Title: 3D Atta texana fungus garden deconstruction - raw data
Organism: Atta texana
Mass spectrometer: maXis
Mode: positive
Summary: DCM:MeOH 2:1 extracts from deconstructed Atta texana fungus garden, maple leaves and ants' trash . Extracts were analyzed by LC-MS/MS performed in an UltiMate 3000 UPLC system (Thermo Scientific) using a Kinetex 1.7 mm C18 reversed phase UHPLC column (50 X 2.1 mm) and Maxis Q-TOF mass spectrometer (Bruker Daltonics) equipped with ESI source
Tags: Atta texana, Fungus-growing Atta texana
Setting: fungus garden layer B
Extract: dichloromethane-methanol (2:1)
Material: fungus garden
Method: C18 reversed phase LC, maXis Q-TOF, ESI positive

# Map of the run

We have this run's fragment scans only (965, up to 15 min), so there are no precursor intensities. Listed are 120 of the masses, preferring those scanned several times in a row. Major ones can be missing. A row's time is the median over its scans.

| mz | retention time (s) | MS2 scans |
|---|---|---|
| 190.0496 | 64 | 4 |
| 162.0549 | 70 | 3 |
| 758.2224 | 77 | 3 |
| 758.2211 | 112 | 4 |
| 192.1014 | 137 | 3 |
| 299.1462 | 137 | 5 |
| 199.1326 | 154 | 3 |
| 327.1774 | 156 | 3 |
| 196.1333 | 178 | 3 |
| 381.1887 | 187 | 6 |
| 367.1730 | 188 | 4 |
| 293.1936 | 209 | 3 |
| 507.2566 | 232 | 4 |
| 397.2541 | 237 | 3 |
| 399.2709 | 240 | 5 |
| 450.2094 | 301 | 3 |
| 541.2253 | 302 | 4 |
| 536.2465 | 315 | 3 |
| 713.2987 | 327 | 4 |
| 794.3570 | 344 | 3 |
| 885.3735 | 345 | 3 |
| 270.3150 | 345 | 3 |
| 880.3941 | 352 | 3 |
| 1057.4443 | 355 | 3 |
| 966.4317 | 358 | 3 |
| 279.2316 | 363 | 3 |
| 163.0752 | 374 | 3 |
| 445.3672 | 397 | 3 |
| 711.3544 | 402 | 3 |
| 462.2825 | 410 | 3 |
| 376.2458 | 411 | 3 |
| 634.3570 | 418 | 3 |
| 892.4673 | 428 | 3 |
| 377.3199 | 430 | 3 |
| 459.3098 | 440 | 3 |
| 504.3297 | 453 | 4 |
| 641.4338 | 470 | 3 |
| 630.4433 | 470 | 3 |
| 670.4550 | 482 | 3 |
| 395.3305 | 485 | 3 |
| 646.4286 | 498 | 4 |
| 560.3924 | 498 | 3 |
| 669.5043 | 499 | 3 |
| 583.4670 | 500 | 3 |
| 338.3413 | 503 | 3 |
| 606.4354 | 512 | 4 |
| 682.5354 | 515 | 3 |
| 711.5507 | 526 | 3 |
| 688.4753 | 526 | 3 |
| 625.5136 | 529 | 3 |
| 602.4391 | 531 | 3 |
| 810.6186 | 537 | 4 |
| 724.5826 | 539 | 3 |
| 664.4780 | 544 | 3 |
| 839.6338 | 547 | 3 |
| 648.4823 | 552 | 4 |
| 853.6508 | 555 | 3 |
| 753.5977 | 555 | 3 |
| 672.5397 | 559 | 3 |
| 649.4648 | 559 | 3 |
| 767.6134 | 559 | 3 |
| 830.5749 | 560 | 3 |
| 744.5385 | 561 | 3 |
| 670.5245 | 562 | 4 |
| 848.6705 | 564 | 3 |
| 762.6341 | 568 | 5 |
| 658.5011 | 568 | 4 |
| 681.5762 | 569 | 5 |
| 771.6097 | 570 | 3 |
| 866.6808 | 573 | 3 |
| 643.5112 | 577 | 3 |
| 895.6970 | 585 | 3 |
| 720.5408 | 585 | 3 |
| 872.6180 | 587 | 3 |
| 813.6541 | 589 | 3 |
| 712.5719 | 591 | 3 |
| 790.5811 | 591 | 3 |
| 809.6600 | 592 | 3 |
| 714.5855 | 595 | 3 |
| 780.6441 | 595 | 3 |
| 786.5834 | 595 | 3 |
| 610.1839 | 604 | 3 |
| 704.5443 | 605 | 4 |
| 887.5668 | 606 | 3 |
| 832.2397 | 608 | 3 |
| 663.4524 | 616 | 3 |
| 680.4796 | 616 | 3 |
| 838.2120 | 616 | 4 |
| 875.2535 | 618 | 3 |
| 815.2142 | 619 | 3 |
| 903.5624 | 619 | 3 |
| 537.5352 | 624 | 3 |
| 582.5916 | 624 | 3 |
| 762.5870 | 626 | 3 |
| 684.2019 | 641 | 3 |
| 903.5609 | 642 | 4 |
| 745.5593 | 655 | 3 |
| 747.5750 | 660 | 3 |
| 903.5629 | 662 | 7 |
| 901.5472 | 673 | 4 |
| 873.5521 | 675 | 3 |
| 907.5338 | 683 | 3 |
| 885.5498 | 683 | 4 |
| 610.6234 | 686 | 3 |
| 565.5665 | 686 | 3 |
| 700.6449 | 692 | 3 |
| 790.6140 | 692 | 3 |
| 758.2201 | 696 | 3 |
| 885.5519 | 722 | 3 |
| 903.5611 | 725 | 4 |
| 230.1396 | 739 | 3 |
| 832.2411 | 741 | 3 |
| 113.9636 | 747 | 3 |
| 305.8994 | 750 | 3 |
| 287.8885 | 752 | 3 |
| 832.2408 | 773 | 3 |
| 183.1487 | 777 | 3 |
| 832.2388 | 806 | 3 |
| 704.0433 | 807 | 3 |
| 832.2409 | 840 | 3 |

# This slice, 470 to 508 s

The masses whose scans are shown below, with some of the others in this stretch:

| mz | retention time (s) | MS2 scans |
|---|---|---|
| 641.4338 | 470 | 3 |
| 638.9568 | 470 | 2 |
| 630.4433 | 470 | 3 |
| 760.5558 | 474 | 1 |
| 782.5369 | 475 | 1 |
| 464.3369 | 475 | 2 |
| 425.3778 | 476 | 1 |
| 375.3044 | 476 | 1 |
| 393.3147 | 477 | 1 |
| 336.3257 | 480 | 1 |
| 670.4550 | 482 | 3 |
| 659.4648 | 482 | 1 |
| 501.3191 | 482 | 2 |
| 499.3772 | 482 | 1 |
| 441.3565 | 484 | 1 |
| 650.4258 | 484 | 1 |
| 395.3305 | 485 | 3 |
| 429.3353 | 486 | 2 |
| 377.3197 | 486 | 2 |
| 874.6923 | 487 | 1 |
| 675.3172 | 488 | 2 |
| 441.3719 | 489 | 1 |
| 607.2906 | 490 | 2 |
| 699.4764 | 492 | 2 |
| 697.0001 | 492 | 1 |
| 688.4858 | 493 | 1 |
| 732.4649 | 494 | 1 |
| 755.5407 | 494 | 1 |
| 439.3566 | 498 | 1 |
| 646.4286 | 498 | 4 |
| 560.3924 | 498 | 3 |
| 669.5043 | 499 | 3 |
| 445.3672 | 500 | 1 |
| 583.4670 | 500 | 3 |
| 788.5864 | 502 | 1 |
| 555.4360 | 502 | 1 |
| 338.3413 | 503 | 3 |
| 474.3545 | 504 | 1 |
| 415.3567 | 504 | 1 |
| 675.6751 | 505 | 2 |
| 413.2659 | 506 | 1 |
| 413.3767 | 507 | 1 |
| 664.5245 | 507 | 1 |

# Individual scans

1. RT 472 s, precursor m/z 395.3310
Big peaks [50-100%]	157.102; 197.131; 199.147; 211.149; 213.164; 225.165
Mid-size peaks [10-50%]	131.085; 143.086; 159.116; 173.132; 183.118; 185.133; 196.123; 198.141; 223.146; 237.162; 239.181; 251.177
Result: By mass alone: 173.132 C13H17+, 159.116 C12H15+, 157.102 C12H13+, 143.086 C11H11+, 131.085 C10H11+.

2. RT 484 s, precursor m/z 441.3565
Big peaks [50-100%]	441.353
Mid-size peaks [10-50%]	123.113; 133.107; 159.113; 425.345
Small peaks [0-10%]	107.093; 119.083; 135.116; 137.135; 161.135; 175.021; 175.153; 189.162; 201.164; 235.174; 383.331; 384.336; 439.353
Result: No confident match or formula.

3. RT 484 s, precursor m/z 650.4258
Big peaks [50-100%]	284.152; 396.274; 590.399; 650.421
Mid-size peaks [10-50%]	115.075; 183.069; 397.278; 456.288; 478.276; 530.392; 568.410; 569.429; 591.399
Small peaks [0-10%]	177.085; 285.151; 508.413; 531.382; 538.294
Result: C34H61NNaO9+; most likely C34H61NO9 as [M+Na]+. No structure assigned. Class: Carboxylic acids and derivatives.
Fragment ions: 650.421 precursor; 590.399 C32H57NNaO7+; 569.429 C32H59NO7+•; 530.392 C31H55NaO5+•; 508.413 C32H55NNaO2+; 478.276 C24H41NNaO7+; 396.274 C22H38NO5+; 115.075 C6H11O2+

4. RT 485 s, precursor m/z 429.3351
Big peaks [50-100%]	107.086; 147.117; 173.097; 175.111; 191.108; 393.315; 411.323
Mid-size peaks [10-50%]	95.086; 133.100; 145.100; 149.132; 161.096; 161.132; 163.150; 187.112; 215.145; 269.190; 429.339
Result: C28H45O3+; most likely C28H44O3 as [M+H]+. No structure assigned. Class: Steroids and steroid derivatives.
Fragment ions: 429.339 precursor; 393.315 C28H41O+; 269.190 C19H25O+; 187.112 C13H15O+; 175.111 C12H15O+; 173.097 C12H13O+; 161.132 C12H17+; 161.096 C11H13O+; 149.132 C11H17+; 147.117 C11H15+; 145.100 C11H13+; 107.086 C8H11+; 95.086 C7H11+
Chance of each structure for C28H44O3 [M+H]+: Ergosterol peroxide, CC(C)C(C)C=CC(C)C1CCC2C1(C)CCC1C23C=CC2(CC(O)CCC12C)OO3: 0.31; CC(C)CC=CC(C)C1CCC2C1(C)CCC1C23C=CC2(CC(C)(O)CCC12C)OO3: 0.09; CC(C)C(C)C=CC(C)C1CCC2(C)C1CCC1C3(C)CCC(O)CC34C=CC12OO4: 0.04; other: 0.56

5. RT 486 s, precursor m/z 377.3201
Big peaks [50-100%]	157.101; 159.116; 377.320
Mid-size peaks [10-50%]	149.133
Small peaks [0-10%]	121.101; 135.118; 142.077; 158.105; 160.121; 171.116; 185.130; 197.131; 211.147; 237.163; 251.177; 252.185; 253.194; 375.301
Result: Ion formula probably C28H41+.
Fragment ions: 377.320 precursor; 253.194 C19H25+; 211.147 C16H19+; 171.116 C13H15+; 159.116 C12H15+; 157.101 C12H13+; 149.133 C11H17+; 121.101 C9H13+

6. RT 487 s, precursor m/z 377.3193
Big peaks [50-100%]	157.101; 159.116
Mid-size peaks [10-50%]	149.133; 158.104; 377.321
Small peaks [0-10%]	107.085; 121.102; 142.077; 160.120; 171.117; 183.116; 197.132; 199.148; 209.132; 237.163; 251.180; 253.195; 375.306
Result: Ion formula probably C28H41+.
Fragment ions: 377.321 precursor; 253.195 C19H25+; 251.180 C19H23+; 197.132 C15H17+; 183.116 C14H15+; 171.117 C13H15+; 159.116 C12H15+; 157.101 C12H13+; 149.133 C11H17+; 107.085 C8H11+

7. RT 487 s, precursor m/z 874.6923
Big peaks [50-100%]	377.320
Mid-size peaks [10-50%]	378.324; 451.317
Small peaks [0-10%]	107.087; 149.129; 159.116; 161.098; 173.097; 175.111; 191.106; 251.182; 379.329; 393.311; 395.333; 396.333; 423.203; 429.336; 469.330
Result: Ion formula probably C56H92NO6+.
Fragment ions: 377.320 C28H41+; 191.106 C12H15O2+; 175.111 C12H15O+

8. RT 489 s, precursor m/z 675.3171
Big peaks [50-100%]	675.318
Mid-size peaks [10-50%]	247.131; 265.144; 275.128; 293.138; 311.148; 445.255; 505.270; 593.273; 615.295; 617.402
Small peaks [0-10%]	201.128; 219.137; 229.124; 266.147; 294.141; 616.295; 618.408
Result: Ion formula probably C40H43N4O6+. This scan alone may not settle the call.
Fragment ions: 675.318 precursor; 616.295 C39H40N2O5+•; 615.295 C38H39N4O4+; 593.273 C35H37N4O5+; 505.270 C30H37N2O5+; 445.255 C24H35N3O5+•; 311.148 C16H23O6+; 293.138 C16H21O5+; 247.131 C13H17N3O2+•; 219.137 C12H17N3O+•; 201.128 C14H17O+

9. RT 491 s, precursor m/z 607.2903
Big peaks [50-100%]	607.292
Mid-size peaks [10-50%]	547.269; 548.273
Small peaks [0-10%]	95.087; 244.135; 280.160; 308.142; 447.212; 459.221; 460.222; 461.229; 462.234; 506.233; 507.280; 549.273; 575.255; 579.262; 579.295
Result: Ion formula probably C36H39N4O5+. This scan alone may not settle the call.
Fragment ions: 607.292 precursor; 579.295 C35H39N4O4+; 547.269 C34H35N4O3+; 506.233 C33H32NO4+; 460.222 C27H30N3O4+; 308.142 C23H18N+

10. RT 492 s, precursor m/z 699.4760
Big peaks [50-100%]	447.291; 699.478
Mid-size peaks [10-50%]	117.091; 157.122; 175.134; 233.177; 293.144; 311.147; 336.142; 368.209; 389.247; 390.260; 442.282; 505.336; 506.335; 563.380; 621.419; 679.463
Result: By mass alone: 157.122 C9H17O2+, 117.091 C6H13O2+.

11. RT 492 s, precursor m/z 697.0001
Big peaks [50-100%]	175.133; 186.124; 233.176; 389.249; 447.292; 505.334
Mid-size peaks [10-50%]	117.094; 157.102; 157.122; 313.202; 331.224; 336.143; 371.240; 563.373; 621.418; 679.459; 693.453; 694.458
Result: By mass alone: 157.102 C12H13+.

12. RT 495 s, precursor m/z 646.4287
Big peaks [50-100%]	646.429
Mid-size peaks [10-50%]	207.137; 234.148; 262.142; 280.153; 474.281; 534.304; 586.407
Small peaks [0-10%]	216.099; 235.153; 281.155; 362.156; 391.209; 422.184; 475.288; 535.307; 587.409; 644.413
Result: Ion formula probably C35H61NNaO8+. This scan alone may not settle the call.
Fragment ions: 646.429 precursor; 586.407 C33H57NNaO6+; 534.304 C27H45NNaO8+; 475.288 C25H42NNaO6+•; 474.281 C25H41NNaO6+; 391.209 C20H32NaO6+; 362.156 C17H25NNaO6+; 234.148 C14H20NO2+; 216.099 C11H15NNaO2+; 207.137 C13H19O2+

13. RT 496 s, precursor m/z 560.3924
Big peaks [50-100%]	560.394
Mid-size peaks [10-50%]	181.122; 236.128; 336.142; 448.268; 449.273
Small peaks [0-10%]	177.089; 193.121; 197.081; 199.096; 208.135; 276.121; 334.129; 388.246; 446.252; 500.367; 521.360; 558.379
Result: C31H55NNaO6+; most likely C31H55NO6 as [M+Na]+. No structure assigned. This scan alone may not settle the call.
Fragment ions: 560.394 precursor; 448.268 C23H39NNaO6+; 446.252 C23H37NNaO6+; 388.246 C21H35NNaO4+; 336.142 C15H23NNaO6+; 276.121 C13H19NNaO4+; 236.128 C13H18NO3+; 199.096 C10H15O4+; 197.081 C10H13O4+; 181.122 C11H17O2+; 177.089 C9H14NaO2+

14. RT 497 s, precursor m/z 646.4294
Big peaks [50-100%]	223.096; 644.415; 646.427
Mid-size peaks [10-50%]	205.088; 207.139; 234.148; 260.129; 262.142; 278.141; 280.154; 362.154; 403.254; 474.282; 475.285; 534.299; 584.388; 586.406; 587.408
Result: C35H61NNaO8+; most likely C35H61NO8 as [M+Na]+. No structure assigned. This scan alone may not settle the call.
Fragment ions: 646.427 precursor; 586.406 C33H57NNaO6+; 474.282 C25H41NNaO6+; 280.154 C15H22NO4+; 260.129 C15H18NO3+; 234.148 C14H20NO2+; 223.096 C12H15O4+; 205.088 C15H11N+•

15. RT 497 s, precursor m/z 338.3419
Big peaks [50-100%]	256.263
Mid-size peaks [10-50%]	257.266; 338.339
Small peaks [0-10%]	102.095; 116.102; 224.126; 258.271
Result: Tentatively N-cyclohexylhexadecanamide, CCCCCCCCCCCCCCCC(=O)NC1CCCCC1 or a related isomer (C22H43NO, [M+H]+). This scan alone may not settle the call.
Fragment ions: 338.339 precursor; 256.263 C16H34NO+

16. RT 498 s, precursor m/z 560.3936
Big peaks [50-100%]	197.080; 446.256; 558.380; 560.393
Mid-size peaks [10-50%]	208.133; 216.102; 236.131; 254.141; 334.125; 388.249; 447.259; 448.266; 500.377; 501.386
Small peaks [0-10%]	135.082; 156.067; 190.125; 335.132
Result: Ion formula probably C31H55NNaO6+. This scan alone may not settle the call.

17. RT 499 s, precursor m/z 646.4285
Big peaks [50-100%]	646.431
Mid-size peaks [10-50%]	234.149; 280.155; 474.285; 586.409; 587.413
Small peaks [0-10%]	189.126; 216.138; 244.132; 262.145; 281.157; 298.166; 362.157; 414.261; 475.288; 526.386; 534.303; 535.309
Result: Ion formula probably C35H61NNaO8+.
Fragment ions: 646.431 precursor; 535.309 C27H46NNaO8+•; 534.303 C27H45NNaO8+; 414.261 C23H37NNaO4+; 362.157 C17H25NNaO6+; 298.166 C15H24NO5+; 280.155 C15H22NO4+; 262.145 C15H20NO3+; 244.132 C15H18NO2+; 234.149 C14H20NO2+; 216.138 C14H18NO+

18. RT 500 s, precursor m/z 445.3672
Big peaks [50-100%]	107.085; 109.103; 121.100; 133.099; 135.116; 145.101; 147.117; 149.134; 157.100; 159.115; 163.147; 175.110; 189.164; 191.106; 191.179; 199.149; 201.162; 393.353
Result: C29H49O3+; most likely C29H48O3 as [M+H]+. No structure assigned.
Fragment ions: 199.149 C15H19+; 191.179 C14H23+; 191.106 C12H15O2+; 189.164 C14H21+; 163.147 C12H19+; 147.117 C11H15+; 145.101 C11H13+; 135.116 C10H15+; 107.085 C8H11+

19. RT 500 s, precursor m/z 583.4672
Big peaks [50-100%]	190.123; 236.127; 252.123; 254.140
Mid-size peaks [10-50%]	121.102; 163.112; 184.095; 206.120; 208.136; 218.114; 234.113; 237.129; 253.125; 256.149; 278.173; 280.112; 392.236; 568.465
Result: By mass alone: 163.112 C11H15O+, 121.102 C9H13+.

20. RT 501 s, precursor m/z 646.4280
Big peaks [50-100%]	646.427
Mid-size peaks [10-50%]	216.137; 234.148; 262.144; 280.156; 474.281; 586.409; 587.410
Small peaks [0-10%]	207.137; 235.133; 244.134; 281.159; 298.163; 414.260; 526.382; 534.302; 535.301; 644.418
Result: C35H61NNaO8+; most likely C35H61NO8 as [M+Na]+. No structure assigned.
Fragment ions: 646.427 precursor; 534.302 C27H45NNaO8+; 474.281 C25H41NNaO6+; 414.260 C23H37NNaO4+; 298.163 C13H25NNaO5+; 262.144 C15H20NO3+; 244.134 C15H18NO2+; 235.133 C14H19O3+; 234.148 C14H20NO2+; 216.137 C14H18NO+; 207.137 C13H19O2+

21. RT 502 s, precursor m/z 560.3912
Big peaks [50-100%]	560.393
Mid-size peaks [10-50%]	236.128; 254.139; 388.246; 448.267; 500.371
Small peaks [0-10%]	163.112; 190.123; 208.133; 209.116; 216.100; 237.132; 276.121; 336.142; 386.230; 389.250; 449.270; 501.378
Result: C31H55NNaO6+; most likely C31H55NO6 as [M+Na]+. No structure assigned.
Fragment ions: 560.393 precursor; 500.371 C29H51NNaO4+; 448.267 C23H39NNaO6+; 388.246 C21H35NNaO4+; 386.230 C21H33NNaO4+; 336.142 C15H23NNaO6+; 276.121 C13H19NNaO4+; 254.139 C13H20NO4+; 236.128 C13H18NO3+; 216.100 C11H15NNaO2+; 209.116 C12H17O3+; 208.133 C12H18NO2+; 190.123 C12H16NO+; 163.112 C11H15O+

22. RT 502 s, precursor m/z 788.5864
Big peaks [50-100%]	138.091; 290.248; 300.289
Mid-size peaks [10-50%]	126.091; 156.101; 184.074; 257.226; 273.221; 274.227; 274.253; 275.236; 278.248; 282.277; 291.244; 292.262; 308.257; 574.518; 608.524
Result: Precursor loses C6H12O6 to 608.524. By mass alone: 138.091 C8H12NO+.

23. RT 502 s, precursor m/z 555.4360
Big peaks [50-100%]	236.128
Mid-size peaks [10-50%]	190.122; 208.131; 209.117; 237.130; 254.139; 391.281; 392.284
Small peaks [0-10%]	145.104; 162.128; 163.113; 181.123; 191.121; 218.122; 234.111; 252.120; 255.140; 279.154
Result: Comes out with scan 13, and the two masses fit one molecule, C31H55NO6, as [M+Na]+ there and [M+NH4]+ here. The ion is then C31H59N2O6+.
Fragment ions: 391.281 C19H39N2O6+; 279.154 C11H23N2O6+; 254.139 C13H20NO4+; 236.128 C13H18NO3+; 234.111 C13H16NO3+; 209.117 C12H17O3+; 190.122 C12H16NO+; 181.123 C11H17O2+; 162.128 C11H16N+

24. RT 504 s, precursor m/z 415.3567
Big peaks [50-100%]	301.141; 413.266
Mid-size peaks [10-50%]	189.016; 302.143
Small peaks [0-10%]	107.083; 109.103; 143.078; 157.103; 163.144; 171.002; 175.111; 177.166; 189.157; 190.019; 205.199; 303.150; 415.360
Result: Ion formula C28H47O2+; adduct and structure open. This scan alone may not settle the call. Much of the strong signal is not assigned to this ion.

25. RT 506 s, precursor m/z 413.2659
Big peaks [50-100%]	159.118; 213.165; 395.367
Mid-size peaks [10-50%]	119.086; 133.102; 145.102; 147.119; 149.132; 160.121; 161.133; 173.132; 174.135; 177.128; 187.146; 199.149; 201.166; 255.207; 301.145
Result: Ion formula C24H38NaO4+; adduct and structure open. This scan alone may not settle the call.

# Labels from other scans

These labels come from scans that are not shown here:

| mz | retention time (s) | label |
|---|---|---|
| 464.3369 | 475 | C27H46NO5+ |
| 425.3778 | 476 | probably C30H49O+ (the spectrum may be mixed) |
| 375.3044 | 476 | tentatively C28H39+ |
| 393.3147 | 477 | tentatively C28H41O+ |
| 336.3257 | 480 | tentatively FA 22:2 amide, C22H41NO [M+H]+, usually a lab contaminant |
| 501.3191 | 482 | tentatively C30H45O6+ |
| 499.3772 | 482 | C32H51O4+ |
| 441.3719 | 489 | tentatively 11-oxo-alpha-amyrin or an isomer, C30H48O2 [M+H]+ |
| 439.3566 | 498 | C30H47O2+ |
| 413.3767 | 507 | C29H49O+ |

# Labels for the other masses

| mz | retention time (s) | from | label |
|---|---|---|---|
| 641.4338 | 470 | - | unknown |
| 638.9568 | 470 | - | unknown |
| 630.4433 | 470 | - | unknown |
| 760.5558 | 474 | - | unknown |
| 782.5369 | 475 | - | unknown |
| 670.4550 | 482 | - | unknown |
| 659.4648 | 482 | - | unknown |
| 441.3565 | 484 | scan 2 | unknown |
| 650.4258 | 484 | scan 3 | probably C34H61NO9 [M+Na]+ |
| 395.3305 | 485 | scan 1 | unknown |
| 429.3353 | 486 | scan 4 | probably C28H44O3 [M+H]+ |
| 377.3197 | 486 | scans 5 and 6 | tentatively C28H41+ |
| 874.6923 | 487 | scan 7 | tentatively C56H92NO6+ |
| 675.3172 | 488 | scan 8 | tentatively C40H43N4O6+ |
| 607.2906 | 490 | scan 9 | tentatively C36H39N4O5+ |
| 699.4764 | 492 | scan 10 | unknown |
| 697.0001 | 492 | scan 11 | unknown |
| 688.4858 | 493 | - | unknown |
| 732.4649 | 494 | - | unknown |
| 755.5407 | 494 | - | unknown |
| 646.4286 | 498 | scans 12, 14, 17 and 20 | probably C35H61NO8 [M+Na]+ |
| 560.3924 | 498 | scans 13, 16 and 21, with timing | probably [M+Na]+ of the molecule that gives 555.4360 (C31H55NO6) |
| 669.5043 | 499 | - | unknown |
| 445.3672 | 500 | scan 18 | probably C29H48O3 [M+H]+ |
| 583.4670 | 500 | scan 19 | unknown |
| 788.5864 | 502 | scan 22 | unknown |
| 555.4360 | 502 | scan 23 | probably C31H55NO6 [M+NH4]+ |
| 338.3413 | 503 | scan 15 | tentatively N-cyclohexylhexadecanamide or an isomer, C22H43NO [M+H]+, usually a lab contaminant |
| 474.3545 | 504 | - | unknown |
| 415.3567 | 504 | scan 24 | probably C28H47O2+ (the spectrum may be mixed) |
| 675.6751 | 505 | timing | probably [2M+H]+ of the molecule that gives 338.3413 (tentatively N-cyclohexylhexadecanamide or an isomer), usually a lab contaminant |
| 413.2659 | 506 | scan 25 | probably C24H38NaO4+ |
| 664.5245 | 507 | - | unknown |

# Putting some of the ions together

- At 502 s, 2 masses probably come from one molecule, C31H55NO6: 555.4360 [M+NH4]+ and 560.3924 [M+Na]+.
- At 503 s, 2 masses probably come from one molecule, tentatively N-cyclohexylhexadecanamide or an isomer (C22H43NO), usually a lab contaminant: 338.3413 [M+H]+ and 675.6751 [2M+H]+.